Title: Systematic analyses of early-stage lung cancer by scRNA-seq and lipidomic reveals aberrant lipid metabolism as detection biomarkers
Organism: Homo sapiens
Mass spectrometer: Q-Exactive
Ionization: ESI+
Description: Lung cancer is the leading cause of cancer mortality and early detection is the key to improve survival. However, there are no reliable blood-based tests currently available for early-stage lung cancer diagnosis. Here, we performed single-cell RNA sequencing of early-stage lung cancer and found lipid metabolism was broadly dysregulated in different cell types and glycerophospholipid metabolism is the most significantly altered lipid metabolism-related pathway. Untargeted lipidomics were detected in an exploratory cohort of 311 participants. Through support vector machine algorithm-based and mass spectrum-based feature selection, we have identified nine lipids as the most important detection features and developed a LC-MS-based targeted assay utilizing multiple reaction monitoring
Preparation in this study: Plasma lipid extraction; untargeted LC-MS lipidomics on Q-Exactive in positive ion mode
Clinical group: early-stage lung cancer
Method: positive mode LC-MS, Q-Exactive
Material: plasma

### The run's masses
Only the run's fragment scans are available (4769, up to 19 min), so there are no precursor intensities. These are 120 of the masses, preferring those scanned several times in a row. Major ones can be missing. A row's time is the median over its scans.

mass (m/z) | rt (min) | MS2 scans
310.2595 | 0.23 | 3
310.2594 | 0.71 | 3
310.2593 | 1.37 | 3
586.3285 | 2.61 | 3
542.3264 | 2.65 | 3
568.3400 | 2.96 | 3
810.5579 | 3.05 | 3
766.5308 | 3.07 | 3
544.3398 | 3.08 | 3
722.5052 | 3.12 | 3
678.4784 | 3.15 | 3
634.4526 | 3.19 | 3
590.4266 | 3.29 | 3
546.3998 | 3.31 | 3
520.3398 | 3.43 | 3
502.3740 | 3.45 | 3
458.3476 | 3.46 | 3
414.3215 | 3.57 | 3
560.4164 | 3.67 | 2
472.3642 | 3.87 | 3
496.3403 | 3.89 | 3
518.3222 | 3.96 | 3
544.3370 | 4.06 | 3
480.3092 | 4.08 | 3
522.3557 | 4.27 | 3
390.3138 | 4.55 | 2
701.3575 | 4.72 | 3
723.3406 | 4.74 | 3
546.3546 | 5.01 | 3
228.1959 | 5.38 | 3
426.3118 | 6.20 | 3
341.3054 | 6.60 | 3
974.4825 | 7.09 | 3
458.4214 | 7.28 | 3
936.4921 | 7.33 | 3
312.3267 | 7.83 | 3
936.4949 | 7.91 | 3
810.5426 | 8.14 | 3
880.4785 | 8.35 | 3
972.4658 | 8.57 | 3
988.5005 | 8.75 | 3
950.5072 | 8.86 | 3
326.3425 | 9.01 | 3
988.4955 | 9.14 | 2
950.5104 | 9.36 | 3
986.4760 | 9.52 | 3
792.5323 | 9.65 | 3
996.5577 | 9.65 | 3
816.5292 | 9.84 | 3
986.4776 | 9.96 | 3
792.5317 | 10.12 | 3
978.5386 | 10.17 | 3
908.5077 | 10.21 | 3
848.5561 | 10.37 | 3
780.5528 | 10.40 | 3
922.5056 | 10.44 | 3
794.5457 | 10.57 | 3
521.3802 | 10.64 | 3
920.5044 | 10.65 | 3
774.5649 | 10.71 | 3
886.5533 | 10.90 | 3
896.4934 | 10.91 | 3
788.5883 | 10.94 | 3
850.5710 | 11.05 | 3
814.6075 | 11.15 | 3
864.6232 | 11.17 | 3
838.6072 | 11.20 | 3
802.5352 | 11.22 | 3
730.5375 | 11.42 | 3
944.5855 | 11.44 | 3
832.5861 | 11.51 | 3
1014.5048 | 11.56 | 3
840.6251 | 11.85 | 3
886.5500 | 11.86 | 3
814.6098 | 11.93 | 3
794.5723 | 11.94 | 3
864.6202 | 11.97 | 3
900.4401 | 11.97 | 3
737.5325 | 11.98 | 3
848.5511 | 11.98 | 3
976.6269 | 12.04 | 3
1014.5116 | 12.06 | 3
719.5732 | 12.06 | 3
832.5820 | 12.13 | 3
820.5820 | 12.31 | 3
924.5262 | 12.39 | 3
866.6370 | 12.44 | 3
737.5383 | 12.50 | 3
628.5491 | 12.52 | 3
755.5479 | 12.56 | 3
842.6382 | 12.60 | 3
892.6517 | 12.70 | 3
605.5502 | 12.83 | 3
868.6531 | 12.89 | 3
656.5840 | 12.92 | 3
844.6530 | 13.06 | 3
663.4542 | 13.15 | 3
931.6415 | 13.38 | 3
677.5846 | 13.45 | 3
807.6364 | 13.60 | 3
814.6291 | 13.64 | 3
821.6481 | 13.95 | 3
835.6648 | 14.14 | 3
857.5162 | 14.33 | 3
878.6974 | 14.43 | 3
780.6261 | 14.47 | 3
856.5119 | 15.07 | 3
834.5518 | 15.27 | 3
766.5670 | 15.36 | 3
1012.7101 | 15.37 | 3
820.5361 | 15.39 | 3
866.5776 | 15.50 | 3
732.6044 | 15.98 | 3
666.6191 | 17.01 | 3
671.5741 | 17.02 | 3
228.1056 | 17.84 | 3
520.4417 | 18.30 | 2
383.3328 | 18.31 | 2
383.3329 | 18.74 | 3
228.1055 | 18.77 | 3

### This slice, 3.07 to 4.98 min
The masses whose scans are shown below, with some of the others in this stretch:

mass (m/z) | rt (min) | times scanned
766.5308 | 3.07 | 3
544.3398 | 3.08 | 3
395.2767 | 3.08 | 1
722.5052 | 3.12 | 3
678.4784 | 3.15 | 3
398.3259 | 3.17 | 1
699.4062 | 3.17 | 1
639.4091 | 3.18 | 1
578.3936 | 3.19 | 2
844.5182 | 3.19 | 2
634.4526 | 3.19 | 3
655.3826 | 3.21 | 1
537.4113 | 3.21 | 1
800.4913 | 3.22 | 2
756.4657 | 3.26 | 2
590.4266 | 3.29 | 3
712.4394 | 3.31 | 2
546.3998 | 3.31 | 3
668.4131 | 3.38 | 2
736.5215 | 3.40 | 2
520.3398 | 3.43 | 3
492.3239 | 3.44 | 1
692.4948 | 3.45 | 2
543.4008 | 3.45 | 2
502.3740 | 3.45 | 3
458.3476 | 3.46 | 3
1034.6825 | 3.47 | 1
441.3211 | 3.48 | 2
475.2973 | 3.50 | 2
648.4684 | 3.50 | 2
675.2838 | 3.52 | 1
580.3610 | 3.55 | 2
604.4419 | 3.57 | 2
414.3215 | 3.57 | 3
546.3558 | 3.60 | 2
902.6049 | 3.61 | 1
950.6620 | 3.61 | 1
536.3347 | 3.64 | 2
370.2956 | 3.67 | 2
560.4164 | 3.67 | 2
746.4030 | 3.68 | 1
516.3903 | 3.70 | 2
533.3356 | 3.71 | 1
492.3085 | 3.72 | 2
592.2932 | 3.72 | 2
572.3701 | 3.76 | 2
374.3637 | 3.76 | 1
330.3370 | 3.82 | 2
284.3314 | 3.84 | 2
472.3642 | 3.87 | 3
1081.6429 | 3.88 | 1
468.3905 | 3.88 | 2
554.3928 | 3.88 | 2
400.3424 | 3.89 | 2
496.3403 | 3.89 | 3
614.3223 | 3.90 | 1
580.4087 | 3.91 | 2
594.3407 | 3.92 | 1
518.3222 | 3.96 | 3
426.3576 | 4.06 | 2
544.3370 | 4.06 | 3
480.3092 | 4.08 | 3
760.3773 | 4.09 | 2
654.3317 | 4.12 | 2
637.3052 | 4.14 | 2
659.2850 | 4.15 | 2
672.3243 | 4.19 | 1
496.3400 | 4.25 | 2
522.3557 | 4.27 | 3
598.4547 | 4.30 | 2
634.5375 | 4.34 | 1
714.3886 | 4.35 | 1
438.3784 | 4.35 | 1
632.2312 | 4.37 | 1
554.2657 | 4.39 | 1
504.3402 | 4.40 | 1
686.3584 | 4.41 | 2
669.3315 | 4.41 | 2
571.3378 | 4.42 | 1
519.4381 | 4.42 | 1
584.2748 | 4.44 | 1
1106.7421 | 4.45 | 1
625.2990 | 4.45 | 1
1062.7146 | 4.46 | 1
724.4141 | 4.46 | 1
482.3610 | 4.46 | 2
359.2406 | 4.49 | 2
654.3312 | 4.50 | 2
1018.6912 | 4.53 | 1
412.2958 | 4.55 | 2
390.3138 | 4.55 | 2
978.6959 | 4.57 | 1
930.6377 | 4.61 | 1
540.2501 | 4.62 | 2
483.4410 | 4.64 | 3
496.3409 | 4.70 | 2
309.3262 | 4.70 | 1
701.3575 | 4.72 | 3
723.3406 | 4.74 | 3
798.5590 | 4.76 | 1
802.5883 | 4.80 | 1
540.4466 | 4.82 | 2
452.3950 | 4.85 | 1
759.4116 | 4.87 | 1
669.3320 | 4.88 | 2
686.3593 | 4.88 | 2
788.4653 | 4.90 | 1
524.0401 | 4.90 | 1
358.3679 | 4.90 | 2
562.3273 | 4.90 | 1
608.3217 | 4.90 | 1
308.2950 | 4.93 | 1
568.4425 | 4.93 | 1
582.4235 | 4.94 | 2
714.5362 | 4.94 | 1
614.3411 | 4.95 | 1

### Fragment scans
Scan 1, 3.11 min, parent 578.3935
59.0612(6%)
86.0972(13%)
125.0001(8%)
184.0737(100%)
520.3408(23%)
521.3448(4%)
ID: Low-mass fragments fit 86.0972 C5H12N+, 59.0612 C2H7N2+. No formula scored well. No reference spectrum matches.

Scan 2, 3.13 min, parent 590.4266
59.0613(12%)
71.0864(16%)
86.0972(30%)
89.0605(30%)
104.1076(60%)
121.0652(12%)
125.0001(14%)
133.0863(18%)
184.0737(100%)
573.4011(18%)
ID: Losses from the precursor: NH3 to 573.4011. Low-mass fragments fit 104.1076 C5H14NO+, 89.0605 C4H9O2+, 86.0972 C5H12N+, 71.0864 C5H11+, 59.0613 C2H7N2+. No formula scored well. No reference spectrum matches.

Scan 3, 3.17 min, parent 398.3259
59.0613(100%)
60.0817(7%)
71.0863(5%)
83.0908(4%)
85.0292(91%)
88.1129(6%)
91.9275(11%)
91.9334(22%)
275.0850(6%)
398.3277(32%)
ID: Low-mass fragments fit 88.1129 C5H14N+, 85.0292 C4H5O2+, 71.0863 C5H11+, 60.0817 C3H10N+, 59.0613 C2H7N2+. No formula scored well. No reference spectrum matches.

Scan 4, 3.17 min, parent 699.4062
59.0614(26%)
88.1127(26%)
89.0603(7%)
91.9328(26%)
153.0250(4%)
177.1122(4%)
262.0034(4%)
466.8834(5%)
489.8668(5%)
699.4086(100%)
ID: Low-mass fragments fit 89.0603 C4H9O2+, 88.1127 C5H14N+, 59.0614 C2H7N2+. No formula scored well. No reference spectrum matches.

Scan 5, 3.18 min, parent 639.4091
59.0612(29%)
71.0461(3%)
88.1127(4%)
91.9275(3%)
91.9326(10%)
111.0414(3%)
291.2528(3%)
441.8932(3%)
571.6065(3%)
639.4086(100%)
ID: Composition C33H60NaO10+; not identified further. Another ion of the same compound would help confirm this.

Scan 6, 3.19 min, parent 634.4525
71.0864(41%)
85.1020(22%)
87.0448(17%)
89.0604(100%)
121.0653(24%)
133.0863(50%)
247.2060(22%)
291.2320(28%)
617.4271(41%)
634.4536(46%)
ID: Neutral formula C33H60O10 ([M+NH4]+); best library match Nonoxynol-9, SMILES CCCCCCCCCc1ccc(OCCOCCOCCOCCOCCOCCOCCOCCOCCO)cc1. Compound class: Phenol ethers.
Fragment ions:
71.0864 C5H11+
85.1020 C6H13+
87.0448 C4H7O2+
89.0604 C4H9O2+
121.0653 C8H9O+
133.0863 C6H13O3+
247.2060 C17H27O+
291.2320 C19H31O2+
617.4271 C33H61O10+
634.4536 precursor

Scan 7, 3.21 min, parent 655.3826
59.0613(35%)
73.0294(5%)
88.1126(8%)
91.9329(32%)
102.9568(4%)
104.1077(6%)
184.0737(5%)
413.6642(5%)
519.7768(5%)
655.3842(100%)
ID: Elutes with scan 6, and together they fit one molecule, C33H60O10, as [M+NH4]+ there and [M+K]+ here. So this ion is probably C33H60KO10+.

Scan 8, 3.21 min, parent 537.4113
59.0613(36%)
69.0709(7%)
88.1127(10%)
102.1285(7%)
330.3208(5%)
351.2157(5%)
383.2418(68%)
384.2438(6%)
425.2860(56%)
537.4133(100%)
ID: Low-mass fragments fit 102.1285 C6H16N+, 88.1127 C5H14N+, 69.0709 C5H9+, 59.0613 C2H7N2+. Formula candidates: C27H57N2O8+, score 0.10. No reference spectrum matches.

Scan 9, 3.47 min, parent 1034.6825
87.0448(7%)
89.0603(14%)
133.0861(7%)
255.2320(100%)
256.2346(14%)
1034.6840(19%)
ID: Low-mass fragments fit 89.0603 C4H9O2+, 87.0448 C4H7O2+. No formula scored well. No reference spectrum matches.

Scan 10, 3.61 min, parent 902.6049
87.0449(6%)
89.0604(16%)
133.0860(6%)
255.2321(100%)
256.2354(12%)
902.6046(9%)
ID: Tentative composition C44H88NO17+.
Fragment ions:
87.0449 C4H7O2+
89.0604 C4H9O2+
133.0860 C6H13O3+
255.2321 C16H31O2+
902.6046 precursor
Structure candidates for C44H84O17 [M+NH4]+, most likely first:
CCCCCCCCCCCCCC(=O)OCCOCCOCCOCCOCCOCCOCCOCCOCCOCCOCCOCCOC(=O)CCCCC(=O)O (in silico) 0.10
other 0.90

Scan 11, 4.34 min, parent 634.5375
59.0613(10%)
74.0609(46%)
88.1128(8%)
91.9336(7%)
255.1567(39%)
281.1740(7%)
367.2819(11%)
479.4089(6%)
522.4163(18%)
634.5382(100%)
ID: Low-mass fragments fit 88.1128 C5H14N+, 74.0609 C3H8NO+, 59.0613 C2H7N2+. Formula candidates: C34H72N3O7+, score 0.21. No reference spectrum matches.

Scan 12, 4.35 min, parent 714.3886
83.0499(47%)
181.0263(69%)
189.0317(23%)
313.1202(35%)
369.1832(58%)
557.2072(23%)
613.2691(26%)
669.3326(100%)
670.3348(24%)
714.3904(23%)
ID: Losses from the precursor: C2H7N to 669.3326. Low-mass fragments fit 83.0499 C5H7O+. No formula scored well. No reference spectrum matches.

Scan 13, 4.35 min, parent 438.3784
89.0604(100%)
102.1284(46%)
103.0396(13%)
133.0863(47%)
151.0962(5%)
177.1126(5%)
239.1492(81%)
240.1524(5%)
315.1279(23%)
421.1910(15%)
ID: Tentative composition C23H52NO6+. Likely class: Organooxygen compounds.
Fragment ions:
103.0396 C4H7O3+
151.0962 C6H15O4+
239.1492 C10H23O6+

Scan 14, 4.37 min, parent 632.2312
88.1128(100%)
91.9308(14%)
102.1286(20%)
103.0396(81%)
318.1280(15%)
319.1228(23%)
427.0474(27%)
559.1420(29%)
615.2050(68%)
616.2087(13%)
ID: Losses from the precursor: NH3 to 615.2050. Low-mass fragments fit 103.0396 C4H7O3+, 102.1286 C6H16N+, 88.1128 C5H14N+. Formula candidates: C26H38N3O15+, score 0.44. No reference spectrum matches.

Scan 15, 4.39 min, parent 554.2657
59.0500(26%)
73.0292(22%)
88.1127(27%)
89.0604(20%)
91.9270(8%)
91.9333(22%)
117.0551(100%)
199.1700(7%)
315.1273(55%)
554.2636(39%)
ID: Low-mass fragments fit 117.0551 C5H9O3+, 89.0604 C4H9O2+, 88.1127 C5H14N+, 73.0292 C3H5O2+, 59.0500 C3H7O+. No formula scored well. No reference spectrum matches.

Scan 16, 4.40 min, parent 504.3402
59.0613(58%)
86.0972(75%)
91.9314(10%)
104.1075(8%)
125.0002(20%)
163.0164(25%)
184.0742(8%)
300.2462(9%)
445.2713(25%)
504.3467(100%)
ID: A weak lead: LPC O-16:0, C24H52NO6P, [M+Na]+. Another ion of the same compound would help confirm this.
Fragment ions:
86.0972 C5H12N+
104.1075 C5H14NO+
445.2713 C21H43NaO6P+
504.3467 precursor

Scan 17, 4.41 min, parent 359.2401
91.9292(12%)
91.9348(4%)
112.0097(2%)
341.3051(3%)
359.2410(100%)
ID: Composition C17H36NaO6+; not identified further. Another ion of the same compound would help confirm this.

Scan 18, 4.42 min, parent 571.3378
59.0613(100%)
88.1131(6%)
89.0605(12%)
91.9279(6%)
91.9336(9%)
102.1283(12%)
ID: Low-mass fragments fit 102.1283 C6H16N+, 89.0605 C4H9O2+, 88.1131 C5H14N+, 59.0613 C2H7N2+. No formula scored well. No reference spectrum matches.

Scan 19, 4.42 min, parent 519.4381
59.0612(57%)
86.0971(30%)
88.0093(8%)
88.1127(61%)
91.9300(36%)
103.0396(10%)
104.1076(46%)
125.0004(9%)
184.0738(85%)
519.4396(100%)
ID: Low-mass fragments fit 104.1076 C5H14NO+, 103.0396 C4H7O3+, 88.1127 C5H14N+, 86.0971 C5H12N+, 59.0612 C2H7N2+. No formula scored well. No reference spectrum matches.

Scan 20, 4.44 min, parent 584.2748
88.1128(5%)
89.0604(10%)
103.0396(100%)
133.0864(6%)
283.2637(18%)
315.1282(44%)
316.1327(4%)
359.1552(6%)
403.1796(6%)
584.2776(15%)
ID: Tentative composition C27H48Cl2NO8+.
Fragment ions:
103.0396 C4H7O3+
283.2637 C18H35O2+
315.1282 C17H25Cl2O+
359.1552 C19H29Cl2O2+
403.1796 C21H33Cl2O3+
584.2776 precursor
Structure candidates for C27H44Cl2O8 [M+NH4]+, most likely first:
CCCCCCCCCc1cc(Cl)c(OCCOCCOCCOCCOCCOCC(=O)O)c(Cl)c1 (in silico) 0.08
CCCCCCCCCc1ccc(OCCOCCOCCOCCOCCOCC(=O)O)c(Cl)c1Cl (in silico) 0.03
other 0.89

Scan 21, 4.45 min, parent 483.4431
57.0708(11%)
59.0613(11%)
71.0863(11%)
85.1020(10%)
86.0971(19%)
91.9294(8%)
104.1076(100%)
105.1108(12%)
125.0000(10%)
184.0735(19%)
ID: Low-mass fragments fit 104.1076 C5H14NO+, 86.0971 C5H12N+, 85.1020 C6H13+, 71.0863 C5H11+, 59.0613 C2H7N2+, 57.0708 C4H9+. No formula scored well. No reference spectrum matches.

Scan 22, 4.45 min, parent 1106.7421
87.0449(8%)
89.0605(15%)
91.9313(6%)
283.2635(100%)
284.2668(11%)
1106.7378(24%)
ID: Low-mass fragments fit 89.0605 C4H9O2+, 87.0449 C4H7O2+. No formula scored well. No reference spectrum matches.

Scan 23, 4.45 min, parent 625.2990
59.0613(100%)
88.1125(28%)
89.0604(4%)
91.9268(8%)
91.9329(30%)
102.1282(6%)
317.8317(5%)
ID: Low-mass fragments fit 102.1282 C6H16N+, 88.1125 C5H14N+, 59.0613 C2H7N2+. No formula scored well. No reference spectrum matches.

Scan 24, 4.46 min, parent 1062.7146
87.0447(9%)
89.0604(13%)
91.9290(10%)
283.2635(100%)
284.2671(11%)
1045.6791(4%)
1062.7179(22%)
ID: Low-mass fragments fit 89.0604 C4H9O2+, 87.0447 C4H7O2+. No formula scored well. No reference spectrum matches.

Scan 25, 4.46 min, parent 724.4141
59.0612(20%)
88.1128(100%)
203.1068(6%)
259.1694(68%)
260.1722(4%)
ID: Low-mass fragments fit 88.1128 C5H14N+, 59.0612 C2H7N2+. No formula scored well. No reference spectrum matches.

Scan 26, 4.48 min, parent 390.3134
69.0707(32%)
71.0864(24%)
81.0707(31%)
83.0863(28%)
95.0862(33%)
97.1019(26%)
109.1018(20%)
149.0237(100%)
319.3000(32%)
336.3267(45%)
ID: Low-mass fragments fit 109.1018 C8H13+, 97.1019 C7H13+, 95.0862 C7H11+, 83.0863 C6H11+, 81.0707 C6H9+, 71.0864 C5H11+, 69.0707 C5H9+. No formula scored well. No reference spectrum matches.

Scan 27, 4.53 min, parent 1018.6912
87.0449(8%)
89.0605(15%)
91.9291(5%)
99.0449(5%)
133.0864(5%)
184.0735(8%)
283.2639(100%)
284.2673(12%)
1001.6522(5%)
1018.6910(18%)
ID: Low-mass fragments fit 89.0605 C4H9O2+, 87.0449 C4H7O2+. No formula scored well. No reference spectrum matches.

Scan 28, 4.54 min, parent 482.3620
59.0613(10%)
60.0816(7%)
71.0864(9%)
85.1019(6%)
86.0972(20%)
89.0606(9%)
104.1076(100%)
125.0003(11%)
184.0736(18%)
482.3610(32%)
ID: Comes out with scan 16, and together they fit one molecule, C24H52NO6P, as [M+Na]+ there and [M+H]+ here. [M+H]+ of LPC O-16:0, C24H52NO6P; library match, given at the level the spectrum supports. The spectrum gives chain length, not branching or attachment site. Compound class: ether lysophosphatidylcholine.
Fragment ions:
60.0816 C3H10N+
71.0864 C5H11+
85.1019 C6H13+
86.0972 C5H12N+
104.1076 C5H14NO+
125.0003 C2H6O4P+
184.0736 C5H15NO4P+
482.3610 precursor

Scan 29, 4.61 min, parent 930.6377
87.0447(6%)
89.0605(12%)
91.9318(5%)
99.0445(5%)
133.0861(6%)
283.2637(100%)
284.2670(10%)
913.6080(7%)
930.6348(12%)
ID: Tentative composition C46H92NO17+.
Fragment ions:
87.0447 C4H7O2+
89.0605 C4H9O2+
99.0445 C5H7O2+
133.0861 C6H13O3+
283.2637 C18H35O2+
913.6080 C46H89O17+
930.6348 precursor
Structure candidates for C46H88O17 [M+NH4]+, most likely first:
CCCCCCCCCCCCCCCC(=O)OCCOCCOCCOCCOCCOCCOCCOCCOCCOCCOCCOCCOC(=O)CCCCC(=O)O 0.18
other 0.82

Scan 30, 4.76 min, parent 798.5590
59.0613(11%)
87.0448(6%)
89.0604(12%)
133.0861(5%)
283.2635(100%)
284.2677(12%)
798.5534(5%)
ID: Ion C40H80NO14+, likely [M+NH4]+ of C40H76O14; structure open.
Fragment ions:
87.0448 C4H7O2+
89.0604 C4H9O2+
133.0861 C6H13O3+
283.2635 C18H35O2+
798.5534 precursor
Structure candidates for C40H76O14 [M+NH4]+, most likely first:
CCCCCCCCCCCCCCCC(=O)OCCOCCOCCOCCOCCOCCOCCOCCOCCOC(=O)CCCCC(=O)O 0.17
other 0.83

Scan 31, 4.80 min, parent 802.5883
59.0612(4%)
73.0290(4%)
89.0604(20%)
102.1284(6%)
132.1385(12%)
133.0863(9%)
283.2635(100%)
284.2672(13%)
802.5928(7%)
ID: [M+NH4]+ of C40H80O14; probably CCCCCCCCCCCCCCCC(=O)OCCOCCOCCOCCOCCOCCOCCOCCOCCOCCOCCOCCO or a near isomer. Likely class: Fatty Acyls.
Fragment ions:
73.0290 C3H5O2+
89.0604 C4H9O2+
133.0863 C6H13O3+
283.2635 C18H35O2+
802.5928 precursor

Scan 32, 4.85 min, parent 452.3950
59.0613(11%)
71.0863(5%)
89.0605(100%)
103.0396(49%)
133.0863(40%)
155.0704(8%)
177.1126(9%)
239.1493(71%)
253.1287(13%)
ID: [M+NH4]+ of C24H50O6; probably CCCCCCCCCCCCCCOCCOCCOCCOCCOCCO or a near isomer. Likely class: Organooxygen compounds.
Fragment ions:
71.0863 C5H11+
103.0396 C4H7O3+
155.0704 C8H11O3+
239.1493 C10H23O6+

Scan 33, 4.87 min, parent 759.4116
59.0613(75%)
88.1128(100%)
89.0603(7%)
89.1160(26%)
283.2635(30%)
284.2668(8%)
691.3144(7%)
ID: Low-mass fragments fit 89.0603 C4H9O2+, 88.1128 C5H14N+, 59.0613 C2H7N2+. No formula scored well. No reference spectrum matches.

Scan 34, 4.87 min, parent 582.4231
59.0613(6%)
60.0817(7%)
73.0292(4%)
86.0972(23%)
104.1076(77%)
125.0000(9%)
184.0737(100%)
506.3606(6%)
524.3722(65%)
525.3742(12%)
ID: Low-mass fragments fit 104.1076 C5H14NO+, 86.0972 C5H12N+, 60.0817 C3H10N+, 59.0613 C2H7N2+. No formula scored well. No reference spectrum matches.

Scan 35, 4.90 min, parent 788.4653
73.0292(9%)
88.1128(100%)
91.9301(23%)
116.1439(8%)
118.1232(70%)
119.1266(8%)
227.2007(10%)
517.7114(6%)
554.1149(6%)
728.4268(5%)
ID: Low-mass fragments fit 118.1232 C6H16NO+, 116.1439 C7H18N+, 88.1128 C5H14N+, 73.0292 C3H5O2+. No formula scored well. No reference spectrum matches.

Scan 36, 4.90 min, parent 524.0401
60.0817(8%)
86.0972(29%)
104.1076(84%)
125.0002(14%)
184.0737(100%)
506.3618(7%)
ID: Low-mass fragments fit 104.1076 C5H14NO+, 86.0972 C5H12N+, 60.0817 C3H10N+. No formula scored well. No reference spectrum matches.

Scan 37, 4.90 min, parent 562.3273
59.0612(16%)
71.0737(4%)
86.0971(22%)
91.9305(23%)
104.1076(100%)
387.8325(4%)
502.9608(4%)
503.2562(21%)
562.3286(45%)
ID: A weak lead: LPC 18:0, C26H54NO7P, [M+K]+.
Fragment ions:
86.0971 C5H12N+
104.1076 C5H14NO+
503.2562 C23H45KO7P+
562.3286 precursor

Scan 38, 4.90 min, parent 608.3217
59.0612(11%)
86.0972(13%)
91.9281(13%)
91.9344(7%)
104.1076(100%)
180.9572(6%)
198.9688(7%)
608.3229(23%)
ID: Low-mass fragments fit 104.1076 C5H14NO+, 86.0972 C5H12N+, 59.0612 C2H7N2+. No formula scored well. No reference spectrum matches.

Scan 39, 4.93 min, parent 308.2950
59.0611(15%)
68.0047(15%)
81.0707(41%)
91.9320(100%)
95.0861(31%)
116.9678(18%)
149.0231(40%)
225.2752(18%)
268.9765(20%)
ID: Composition C20H38NO+; not identified further. This scan alone may not settle the call.

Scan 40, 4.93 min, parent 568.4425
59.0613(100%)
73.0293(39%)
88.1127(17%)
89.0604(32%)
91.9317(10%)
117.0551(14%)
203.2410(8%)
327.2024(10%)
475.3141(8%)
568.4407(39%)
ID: Low-mass fragments fit 117.0551 C5H9O3+, 89.0604 C4H9O2+, 88.1127 C5H14N+, 73.0293 C3H5O2+, 59.0613 C2H7N2+. No formula scored well. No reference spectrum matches.

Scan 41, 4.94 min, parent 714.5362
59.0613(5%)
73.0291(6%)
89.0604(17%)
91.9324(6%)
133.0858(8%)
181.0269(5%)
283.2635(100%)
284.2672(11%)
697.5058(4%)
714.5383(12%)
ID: [M+NH4]+ of C36H72O12; probably CCCCCCCCCCCCCCCC(=O)OCCOCCOCCOCCOCCOCCOCCOCCOCCOCCO or a near isomer. Likely class: Fatty Acyls.
Fragment ions:
73.0291 C3H5O2+
89.0604 C4H9O2+
133.0858 C6H13O3+
283.2635 C18H35O2+
714.5383 precursor

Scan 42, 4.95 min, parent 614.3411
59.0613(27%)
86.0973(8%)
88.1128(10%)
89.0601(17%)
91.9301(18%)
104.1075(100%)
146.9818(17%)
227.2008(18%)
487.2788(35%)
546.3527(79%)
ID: Low-mass fragments fit 104.1075 C5H14NO+, 89.0601 C4H9O2+, 88.1128 C5H14N+, 86.0973 C5H12N+, 59.0613 C2H7N2+. No formula scored well. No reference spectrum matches.

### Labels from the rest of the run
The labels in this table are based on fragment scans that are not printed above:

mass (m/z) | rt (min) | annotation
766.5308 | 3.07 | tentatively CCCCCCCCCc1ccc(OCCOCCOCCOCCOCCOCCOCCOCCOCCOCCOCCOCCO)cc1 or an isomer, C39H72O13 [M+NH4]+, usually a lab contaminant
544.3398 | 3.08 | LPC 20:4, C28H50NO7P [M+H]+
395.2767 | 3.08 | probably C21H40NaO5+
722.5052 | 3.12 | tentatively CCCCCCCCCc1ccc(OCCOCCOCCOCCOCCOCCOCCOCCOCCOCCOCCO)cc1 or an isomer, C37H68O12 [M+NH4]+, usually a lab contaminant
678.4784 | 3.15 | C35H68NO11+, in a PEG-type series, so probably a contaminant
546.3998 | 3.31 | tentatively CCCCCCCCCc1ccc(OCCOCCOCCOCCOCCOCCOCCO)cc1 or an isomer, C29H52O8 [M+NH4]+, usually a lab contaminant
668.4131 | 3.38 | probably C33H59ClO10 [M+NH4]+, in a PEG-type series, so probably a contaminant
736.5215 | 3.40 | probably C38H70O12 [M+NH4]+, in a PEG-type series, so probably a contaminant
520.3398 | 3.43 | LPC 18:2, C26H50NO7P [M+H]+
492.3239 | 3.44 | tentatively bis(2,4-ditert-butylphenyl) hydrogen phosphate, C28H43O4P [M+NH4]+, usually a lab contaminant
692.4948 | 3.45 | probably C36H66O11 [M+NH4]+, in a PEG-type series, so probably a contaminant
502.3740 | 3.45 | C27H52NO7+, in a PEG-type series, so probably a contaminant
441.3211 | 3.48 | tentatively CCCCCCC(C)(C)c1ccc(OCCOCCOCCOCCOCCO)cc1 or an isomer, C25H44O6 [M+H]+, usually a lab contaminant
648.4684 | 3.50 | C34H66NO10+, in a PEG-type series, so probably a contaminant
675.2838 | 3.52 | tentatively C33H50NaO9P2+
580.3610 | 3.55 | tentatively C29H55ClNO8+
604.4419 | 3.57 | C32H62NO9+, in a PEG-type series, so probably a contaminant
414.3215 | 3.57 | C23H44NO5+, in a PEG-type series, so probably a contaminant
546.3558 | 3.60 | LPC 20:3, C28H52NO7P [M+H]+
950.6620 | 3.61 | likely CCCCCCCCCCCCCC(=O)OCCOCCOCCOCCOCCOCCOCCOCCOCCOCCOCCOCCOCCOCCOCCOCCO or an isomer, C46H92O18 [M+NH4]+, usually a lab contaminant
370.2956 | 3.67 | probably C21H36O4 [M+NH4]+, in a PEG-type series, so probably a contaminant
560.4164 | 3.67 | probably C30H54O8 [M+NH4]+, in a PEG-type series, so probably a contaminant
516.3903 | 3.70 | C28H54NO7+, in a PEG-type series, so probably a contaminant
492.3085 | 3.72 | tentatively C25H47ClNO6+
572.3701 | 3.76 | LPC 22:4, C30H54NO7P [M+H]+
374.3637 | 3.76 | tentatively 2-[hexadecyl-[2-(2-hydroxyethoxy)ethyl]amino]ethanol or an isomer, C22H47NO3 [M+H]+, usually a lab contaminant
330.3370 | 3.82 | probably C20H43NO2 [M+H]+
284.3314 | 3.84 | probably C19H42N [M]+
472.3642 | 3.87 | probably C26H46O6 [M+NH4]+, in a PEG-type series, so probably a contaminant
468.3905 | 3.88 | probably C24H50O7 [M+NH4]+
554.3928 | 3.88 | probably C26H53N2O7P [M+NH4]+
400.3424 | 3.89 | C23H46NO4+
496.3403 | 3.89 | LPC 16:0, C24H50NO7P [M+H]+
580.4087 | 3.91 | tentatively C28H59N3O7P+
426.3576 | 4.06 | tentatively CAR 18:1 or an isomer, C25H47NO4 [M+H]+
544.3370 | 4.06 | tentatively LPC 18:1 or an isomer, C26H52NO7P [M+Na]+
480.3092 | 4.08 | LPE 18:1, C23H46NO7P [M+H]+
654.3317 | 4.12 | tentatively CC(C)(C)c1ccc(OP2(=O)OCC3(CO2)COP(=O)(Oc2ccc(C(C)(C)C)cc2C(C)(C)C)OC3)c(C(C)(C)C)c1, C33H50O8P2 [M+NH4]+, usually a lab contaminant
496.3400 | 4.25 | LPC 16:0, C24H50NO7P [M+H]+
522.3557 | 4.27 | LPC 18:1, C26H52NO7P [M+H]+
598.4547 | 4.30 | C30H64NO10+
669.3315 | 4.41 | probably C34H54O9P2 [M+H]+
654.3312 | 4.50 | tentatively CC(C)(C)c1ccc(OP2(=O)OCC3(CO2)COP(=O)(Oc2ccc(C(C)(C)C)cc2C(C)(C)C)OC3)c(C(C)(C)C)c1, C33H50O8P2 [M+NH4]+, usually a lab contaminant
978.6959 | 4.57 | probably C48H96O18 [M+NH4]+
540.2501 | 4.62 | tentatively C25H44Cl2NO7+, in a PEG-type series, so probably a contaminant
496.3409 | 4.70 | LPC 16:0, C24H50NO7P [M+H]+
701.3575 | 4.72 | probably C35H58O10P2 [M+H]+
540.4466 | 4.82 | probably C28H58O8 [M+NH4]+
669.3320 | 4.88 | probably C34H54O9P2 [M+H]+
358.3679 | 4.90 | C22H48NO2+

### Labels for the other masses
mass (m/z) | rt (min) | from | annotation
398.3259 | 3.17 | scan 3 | unknown
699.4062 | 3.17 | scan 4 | unknown
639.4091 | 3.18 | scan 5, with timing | probably [M+Na]+ of the molecule that gives 634.4526 (putatively Nonoxynol-9), usually a lab contaminant
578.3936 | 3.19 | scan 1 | unknown
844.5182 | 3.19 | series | probably a PEG-type polymer or detergent, in a series 44.026 Da apart in neutral mass
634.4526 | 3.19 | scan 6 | putatively Nonoxynol-9, C33H60O10 [M+NH4]+, usually a lab contaminant
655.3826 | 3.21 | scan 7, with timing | probably [M+K]+ of the molecule that gives 634.4526 (putatively Nonoxynol-9), usually a lab contaminant
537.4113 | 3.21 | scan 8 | unknown
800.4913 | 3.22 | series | probably a PEG-type polymer or detergent, in a series 44.026 Da apart in neutral mass
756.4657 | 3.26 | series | probably a PEG-type polymer or detergent, in a series 44.026 Da apart in neutral mass
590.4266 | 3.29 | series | probably a PEG-type polymer or detergent, in a series 44.026 Da apart in neutral mass
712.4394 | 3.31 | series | probably a PEG-type polymer or detergent, in a series 44.026 Da apart in neutral mass
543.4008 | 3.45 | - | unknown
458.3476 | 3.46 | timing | probably [M+NH4]+ of the molecule that gives 441.3211 (tentatively CCCCCCC(C)(C)c1ccc(OCCOCCOCCOCCOCCO)cc1 or an isomer), usually a lab contaminant
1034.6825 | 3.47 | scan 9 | unknown
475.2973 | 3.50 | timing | probably [M+H]+ of the molecule that gives 492.3239 (C28H43O4P), usually a lab contaminant
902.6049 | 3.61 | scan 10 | tentatively C44H88NO17+
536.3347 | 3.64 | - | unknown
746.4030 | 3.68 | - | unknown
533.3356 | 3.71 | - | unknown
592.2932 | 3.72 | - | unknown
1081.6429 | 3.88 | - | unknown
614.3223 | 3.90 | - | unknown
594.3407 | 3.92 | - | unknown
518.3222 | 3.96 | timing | probably [M+Na]+ of the molecule that gives 496.3403 (LPC 16:0)
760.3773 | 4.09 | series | probably a PEG-type polymer or detergent, in a series 44.026 Da apart in neutral mass
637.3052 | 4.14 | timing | probably [M+H]+ of the molecule that gives 654.3317 (C33H50O8P2), usually a lab contaminant
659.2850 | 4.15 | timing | probably [M+Na]+ of the molecule that gives 654.3317 (C33H50O8P2), usually a lab contaminant
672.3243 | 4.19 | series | probably a PEG-type polymer or detergent, in a series 44.026 Da apart in neutral mass
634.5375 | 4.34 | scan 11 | unknown
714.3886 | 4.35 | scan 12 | unknown
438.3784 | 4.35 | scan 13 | tentatively C23H52NO6+
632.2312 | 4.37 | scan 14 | unknown
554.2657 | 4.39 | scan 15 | unknown
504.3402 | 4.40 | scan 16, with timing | probably [M+Na]+ of the molecule that gives 482.3610 (putatively LPC O-16:0)
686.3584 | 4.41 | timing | probably [M+NH4]+ of the molecule that gives 669.3315 (C34H54O9P2)
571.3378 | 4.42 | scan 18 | unknown
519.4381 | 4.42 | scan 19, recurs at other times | unknown (perhaps background, or a peak's tail)
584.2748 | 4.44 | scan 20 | tentatively C27H48Cl2NO8+, in a PEG-type series, so probably a contaminant
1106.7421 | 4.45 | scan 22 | unknown
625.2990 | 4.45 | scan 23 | unknown
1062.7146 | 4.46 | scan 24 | unknown
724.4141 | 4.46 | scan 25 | unknown
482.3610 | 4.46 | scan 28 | putatively LPC O-16:0, C24H52NO6P [M+H]+
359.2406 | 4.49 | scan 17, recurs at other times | probably C17H36NaO6+ (perhaps background, or a peak's tail)
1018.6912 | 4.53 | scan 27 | unknown
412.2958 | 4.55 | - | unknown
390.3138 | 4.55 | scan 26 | unknown
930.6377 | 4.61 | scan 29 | tentatively C46H92NO17+
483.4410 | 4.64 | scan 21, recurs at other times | unknown (perhaps background, or a peak's tail)
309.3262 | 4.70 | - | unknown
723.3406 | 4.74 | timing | probably [M+Na]+ of the molecule that gives 701.3575 (C35H58O10P2)
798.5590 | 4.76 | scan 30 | probably C40H76O14 [M+NH4]+
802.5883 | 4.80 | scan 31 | likely CCCCCCCCCCCCCCCC(=O)OCCOCCOCCOCCOCCOCCOCCOCCOCCOCCOCCOCCO or an isomer, C40H80O14 [M+NH4]+, usually a lab contaminant
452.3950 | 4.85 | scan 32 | likely CCCCCCCCCCCCCCOCCOCCOCCOCCOCCO or an isomer, C24H50O6 [M+NH4]+, usually a lab contaminant
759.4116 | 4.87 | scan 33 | unknown
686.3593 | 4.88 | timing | probably [M+NH4]+ of the molecule that gives 669.3320 (C34H54O9P2)
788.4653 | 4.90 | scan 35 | unknown
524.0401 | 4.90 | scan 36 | unknown
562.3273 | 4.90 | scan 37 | tentatively LPC 18:0, C26H54NO7P [M+K]+
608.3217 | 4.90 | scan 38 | unknown
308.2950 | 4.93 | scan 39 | probably C20H38NO+
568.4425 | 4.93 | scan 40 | unknown
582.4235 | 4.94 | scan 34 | unknown
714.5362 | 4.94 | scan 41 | likely CCCCCCCCCCCCCCCC(=O)OCCOCCOCCOCCOCCOCCOCCOCCOCCOCCO or an isomer, C36H72O12 [M+NH4]+, usually a lab contaminant
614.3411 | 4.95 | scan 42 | unknown

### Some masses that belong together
- At 3.19 min, 3 masses probably come from one molecule, putatively Nonoxynol-9 (C33H60O10), usually a lab contaminant: 634.4526 [M+NH4]+, 639.4091 [M+Na]+ and 655.3826 [M+K]+.
- At 3.44 min, 2 masses probably come from one molecule, tentatively bis(2,4-ditert-butylphenyl) hydrogen phosphate (C28H43O4P), usually a lab contaminant: 492.3239 [M+NH4]+ and 475.2973 [M+H]+.
- At 3.48 min, 2 masses probably come from one molecule, tentatively CCCCCCC(C)(C)c1ccc(OCCOCCOCCOCCOCCO)cc1 or an isomer (C25H44O6), usually a lab contaminant: 441.3211 [M+H]+ and 458.3476 [M+NH4]+.
- At 3.89 min, 2 masses probably come from one molecule, LPC 16:0 (C24H50NO7P): 496.3403 [M+H]+ and 518.3222 [M+Na]+.
- At 4.12 min, 3 masses probably come from one molecule, tentatively CC(C)(C)c1ccc(OP2(=O)OCC3(CO2)COP(=O)(Oc2ccc(C(C)(C)C)cc2C(C)(C)C)OC3)c(C(C)(C)C)c1 (C33H50O8P2), usually a lab contaminant: 654.3317 [M+NH4]+, 637.3052 [M+H]+ and 659.2850 [M+Na]+.
- At 4.41 min, 2 masses probably come from one molecule, C34H54O9P2: 669.3315 [M+H]+ and 686.3584 [M+NH4]+.
- At 4.46 min, 2 masses probably come from one molecule, putatively LPC O-16:0 (C24H52NO6P): 482.3610 [M+H]+ and 504.3402 [M+Na]+.
- At 4.72 min, 2 masses probably come from one molecule, C35H58O10P2: 701.3575 [M+H]+ and 723.3406 [M+Na]+.
- At 4.88 min, 2 masses probably come from one molecule, C34H54O9P2: 669.3320 [M+H]+ and 686.3593 [M+NH4]+.